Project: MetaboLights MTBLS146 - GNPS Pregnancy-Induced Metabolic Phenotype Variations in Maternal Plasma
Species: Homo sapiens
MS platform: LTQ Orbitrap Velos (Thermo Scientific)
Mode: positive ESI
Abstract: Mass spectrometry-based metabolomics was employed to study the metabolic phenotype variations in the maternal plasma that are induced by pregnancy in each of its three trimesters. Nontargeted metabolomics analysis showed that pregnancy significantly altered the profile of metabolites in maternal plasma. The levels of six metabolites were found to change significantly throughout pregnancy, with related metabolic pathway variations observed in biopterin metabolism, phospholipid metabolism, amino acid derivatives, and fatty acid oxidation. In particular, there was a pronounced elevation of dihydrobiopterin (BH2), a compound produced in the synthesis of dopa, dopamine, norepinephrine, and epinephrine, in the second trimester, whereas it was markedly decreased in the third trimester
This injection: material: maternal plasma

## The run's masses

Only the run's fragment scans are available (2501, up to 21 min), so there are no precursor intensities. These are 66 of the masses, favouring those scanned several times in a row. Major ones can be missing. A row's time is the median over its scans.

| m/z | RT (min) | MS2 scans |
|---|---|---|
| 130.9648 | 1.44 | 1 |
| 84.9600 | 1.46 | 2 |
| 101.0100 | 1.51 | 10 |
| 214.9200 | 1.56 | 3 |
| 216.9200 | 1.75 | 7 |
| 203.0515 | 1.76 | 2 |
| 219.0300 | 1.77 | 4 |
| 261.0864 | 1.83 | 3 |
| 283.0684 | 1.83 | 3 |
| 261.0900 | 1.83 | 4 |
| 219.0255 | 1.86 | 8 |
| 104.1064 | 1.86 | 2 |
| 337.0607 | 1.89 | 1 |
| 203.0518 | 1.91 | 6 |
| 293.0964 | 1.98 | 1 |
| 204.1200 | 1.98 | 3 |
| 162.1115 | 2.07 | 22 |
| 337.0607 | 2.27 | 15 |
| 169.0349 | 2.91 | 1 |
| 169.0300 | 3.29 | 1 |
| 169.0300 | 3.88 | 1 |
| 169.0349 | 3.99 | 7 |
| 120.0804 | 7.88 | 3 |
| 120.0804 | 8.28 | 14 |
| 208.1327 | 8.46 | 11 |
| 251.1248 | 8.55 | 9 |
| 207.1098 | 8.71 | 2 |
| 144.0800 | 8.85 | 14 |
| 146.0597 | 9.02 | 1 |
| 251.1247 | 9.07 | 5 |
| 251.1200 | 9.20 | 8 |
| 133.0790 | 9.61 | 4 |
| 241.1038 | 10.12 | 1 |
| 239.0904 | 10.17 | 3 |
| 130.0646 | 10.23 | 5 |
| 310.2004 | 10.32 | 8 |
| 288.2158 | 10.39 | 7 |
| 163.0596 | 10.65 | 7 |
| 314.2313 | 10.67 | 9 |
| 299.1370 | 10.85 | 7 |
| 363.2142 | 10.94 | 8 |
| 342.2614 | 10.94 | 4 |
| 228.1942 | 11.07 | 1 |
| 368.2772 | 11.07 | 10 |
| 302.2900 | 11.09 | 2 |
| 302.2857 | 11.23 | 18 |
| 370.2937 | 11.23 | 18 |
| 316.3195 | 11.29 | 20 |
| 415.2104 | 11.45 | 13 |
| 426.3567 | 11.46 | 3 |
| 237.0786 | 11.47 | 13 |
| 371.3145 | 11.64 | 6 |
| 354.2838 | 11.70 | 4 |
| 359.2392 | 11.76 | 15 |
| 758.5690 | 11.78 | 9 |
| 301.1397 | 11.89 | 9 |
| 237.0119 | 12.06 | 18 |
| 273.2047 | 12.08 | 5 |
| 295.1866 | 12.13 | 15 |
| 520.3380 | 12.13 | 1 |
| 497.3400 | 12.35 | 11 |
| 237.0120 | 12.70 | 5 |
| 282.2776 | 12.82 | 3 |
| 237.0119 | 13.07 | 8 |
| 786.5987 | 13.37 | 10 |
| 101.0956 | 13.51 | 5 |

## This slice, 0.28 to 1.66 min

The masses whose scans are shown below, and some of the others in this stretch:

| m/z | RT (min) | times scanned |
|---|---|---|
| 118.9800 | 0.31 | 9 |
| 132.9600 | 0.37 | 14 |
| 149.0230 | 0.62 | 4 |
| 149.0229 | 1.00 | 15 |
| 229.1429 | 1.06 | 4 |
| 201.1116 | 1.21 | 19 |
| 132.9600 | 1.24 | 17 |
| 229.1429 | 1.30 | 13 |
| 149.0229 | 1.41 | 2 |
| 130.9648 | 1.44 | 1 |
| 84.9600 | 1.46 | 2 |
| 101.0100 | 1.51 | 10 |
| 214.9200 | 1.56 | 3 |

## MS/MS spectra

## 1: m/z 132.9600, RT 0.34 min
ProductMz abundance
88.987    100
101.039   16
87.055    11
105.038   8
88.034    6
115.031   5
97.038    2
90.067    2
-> Reads as inorganic or metal-containing ion. This scan alone may not settle the call. Estimated probability 0.78.

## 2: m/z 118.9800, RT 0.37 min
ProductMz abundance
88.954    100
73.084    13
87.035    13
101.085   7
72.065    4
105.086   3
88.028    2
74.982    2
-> Reads as inorganic or metal-containing ion. This scan alone may not settle the call. Estimated probability 0.78.

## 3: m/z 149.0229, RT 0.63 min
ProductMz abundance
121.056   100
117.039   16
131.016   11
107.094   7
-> Tentative composition C8H5O3+. This scan alone may not settle the call. Much of the strong signal is not assigned to this ion.

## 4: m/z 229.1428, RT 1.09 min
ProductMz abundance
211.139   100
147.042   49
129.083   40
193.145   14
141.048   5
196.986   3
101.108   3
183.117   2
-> Tentative composition C12H21O4+. This scan alone may not settle the call. Much of the strong signal is not assigned to this ion.

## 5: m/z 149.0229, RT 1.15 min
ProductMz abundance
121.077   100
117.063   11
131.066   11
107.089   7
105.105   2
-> Tentative composition C8H5O3+. This scan alone may not settle the call. Much of the strong signal is not assigned to this ion.

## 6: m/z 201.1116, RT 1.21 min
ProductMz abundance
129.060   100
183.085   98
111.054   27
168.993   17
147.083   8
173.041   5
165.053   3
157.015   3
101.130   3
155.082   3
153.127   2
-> Tentative composition C10H17O4+. This scan alone may not settle the call. Much of the strong signal is not assigned to this ion.

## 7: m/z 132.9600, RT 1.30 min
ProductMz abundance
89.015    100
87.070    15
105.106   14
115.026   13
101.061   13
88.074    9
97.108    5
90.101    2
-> Reads as inorganic or metal-containing ion. This scan alone may not settle the call. Estimated probability 0.78.

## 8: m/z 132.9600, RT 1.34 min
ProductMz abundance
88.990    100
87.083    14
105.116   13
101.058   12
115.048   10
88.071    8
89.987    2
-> Reads as inorganic or metal-containing ion. This scan alone may not settle the call. Estimated probability 0.78.

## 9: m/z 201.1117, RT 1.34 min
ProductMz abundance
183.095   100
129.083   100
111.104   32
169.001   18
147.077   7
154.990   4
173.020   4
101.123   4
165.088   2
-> Tentative composition C10H17O4+. This scan alone may not settle the call. Much of the strong signal is not assigned to this ion.

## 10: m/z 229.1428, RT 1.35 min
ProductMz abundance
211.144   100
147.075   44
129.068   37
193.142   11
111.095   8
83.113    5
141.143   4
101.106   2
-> Tentative composition C12H21O4+. This scan alone may not settle the call. Much of the strong signal is not assigned to this ion.

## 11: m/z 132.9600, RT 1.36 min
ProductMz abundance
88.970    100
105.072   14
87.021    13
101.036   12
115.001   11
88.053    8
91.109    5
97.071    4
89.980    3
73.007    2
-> Reads as inorganic or metal-containing ion. This scan alone may not settle the call. Estimated probability 0.78.

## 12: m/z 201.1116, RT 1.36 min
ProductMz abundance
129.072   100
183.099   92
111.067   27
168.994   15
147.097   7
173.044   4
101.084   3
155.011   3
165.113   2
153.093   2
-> Tentative composition C10H17O4+. This scan alone may not settle the call. Much of the strong signal is not assigned to this ion.

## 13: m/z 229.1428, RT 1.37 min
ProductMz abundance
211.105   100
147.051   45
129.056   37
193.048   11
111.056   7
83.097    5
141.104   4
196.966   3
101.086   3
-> Tentative composition C12H21O4+. This scan alone may not settle the call. Much of the strong signal is not assigned to this ion.

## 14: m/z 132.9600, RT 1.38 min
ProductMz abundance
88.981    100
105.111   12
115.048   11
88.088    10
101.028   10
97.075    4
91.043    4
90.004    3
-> Reads as inorganic or metal-containing ion. This scan alone may not settle the call. Estimated probability 0.78.

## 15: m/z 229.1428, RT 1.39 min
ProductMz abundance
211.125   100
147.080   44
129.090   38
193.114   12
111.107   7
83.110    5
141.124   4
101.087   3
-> Tentative composition C12H21O4+. This scan alone may not settle the call. Much of the strong signal is not assigned to this ion.

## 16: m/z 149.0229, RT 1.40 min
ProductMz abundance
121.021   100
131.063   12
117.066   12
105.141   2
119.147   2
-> Tentative composition C8H5O3+. This scan alone may not settle the call. Much of the strong signal is not assigned to this ion.

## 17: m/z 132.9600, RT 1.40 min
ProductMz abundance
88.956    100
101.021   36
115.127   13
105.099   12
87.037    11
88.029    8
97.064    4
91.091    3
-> Reads as inorganic or metal-containing ion. This scan alone may not settle the call. Estimated probability 0.78.

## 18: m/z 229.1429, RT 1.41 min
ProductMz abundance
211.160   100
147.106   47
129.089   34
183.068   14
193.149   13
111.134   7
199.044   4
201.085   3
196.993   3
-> Tentative composition C12H21O4+. This scan alone may not settle the call. Much of the strong signal is not assigned to this ion.

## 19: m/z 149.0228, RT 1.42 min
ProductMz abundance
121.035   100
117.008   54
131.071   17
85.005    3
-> Tentative composition C8H5O3+. This scan alone may not settle the call. Much of the strong signal is not assigned to this ion.

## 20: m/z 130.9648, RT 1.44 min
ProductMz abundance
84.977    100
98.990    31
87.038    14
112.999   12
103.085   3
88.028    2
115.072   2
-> Reads as inorganic or metal-containing ion. This scan alone may not settle the call. Estimated probability 0.77.

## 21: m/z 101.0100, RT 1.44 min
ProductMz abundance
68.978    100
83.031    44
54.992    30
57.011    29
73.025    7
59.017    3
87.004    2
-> Reads as inorganic or metal-containing ion. This scan alone may not settle the call. Estimated probability 0.78.

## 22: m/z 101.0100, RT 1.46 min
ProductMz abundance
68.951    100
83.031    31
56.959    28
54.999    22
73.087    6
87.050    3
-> Reads as inorganic or metal-containing ion. Estimated probability 0.80.

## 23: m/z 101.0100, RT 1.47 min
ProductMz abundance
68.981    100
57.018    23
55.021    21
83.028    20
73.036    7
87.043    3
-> Reads as inorganic or metal-containing ion. This scan alone may not settle the call. Estimated probability 0.71.

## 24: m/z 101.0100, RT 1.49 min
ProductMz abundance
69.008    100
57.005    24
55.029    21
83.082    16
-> Reads as inorganic or metal-containing ion. This scan alone may not settle the call. Estimated probability 0.78.

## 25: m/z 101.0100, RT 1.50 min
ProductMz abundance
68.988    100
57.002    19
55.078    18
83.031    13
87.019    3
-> Reads as inorganic or metal-containing ion. This scan alone may not settle the call. Estimated probability 0.78.

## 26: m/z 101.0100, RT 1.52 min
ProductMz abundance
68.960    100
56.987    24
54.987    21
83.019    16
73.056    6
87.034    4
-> Reads as inorganic or metal-containing ion. This scan alone may not settle the call. Estimated probability 0.78.

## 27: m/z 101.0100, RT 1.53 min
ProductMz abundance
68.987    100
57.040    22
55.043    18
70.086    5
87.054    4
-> Reads as inorganic or metal-containing ion. This scan alone may not settle the call. Estimated probability 0.78.

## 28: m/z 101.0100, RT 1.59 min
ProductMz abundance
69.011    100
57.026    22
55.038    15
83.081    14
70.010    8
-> Reads as inorganic or metal-containing ion. This scan alone may not settle the call. Estimated probability 0.78.

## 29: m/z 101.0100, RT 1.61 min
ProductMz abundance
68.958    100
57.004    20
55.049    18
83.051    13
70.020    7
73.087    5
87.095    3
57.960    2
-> Reads as inorganic or metal-containing ion. This scan alone may not settle the call. Estimated probability 0.78.

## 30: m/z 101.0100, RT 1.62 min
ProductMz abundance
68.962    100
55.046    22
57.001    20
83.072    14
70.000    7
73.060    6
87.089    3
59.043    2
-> Reads as inorganic or metal-containing ion. This scan alone may not settle the call. Estimated probability 0.78.

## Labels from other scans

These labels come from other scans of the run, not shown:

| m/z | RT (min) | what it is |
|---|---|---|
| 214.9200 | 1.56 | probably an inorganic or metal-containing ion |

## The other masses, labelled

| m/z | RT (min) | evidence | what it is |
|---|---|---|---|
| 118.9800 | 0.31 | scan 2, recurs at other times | probably an inorganic or metal-containing ion (perhaps background, or a peak's tail) |
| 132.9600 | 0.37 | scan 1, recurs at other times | probably an inorganic or metal-containing ion (perhaps background, or a peak's tail) |
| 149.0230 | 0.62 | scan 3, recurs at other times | tentatively C8H5O3+ (the spectrum may be mixed) (perhaps background, or a peak's tail) |
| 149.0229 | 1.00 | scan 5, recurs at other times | tentatively C8H5O3+ (the spectrum may be mixed) (perhaps background, or a peak's tail) |
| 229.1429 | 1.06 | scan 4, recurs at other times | tentatively C12H21O4+ (the spectrum may be mixed) (perhaps background, or a peak's tail) |
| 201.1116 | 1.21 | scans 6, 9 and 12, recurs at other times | tentatively C10H17O4+ (the spectrum may be mixed) (perhaps background, or a peak's tail) |
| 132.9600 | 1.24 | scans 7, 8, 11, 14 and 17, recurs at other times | probably an inorganic or metal-containing ion (perhaps background, or a peak's tail) |
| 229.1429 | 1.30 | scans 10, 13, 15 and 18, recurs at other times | tentatively C12H21O4+ (the spectrum may be mixed) (perhaps background, or a peak's tail) |
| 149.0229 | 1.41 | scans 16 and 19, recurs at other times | tentatively C8H5O3+ (the spectrum may be mixed) (perhaps background, or a peak's tail) |
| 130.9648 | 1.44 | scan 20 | probably an inorganic or metal-containing ion |
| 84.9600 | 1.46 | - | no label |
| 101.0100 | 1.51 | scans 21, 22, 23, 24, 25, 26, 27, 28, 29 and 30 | probably an inorganic or metal-containing ion |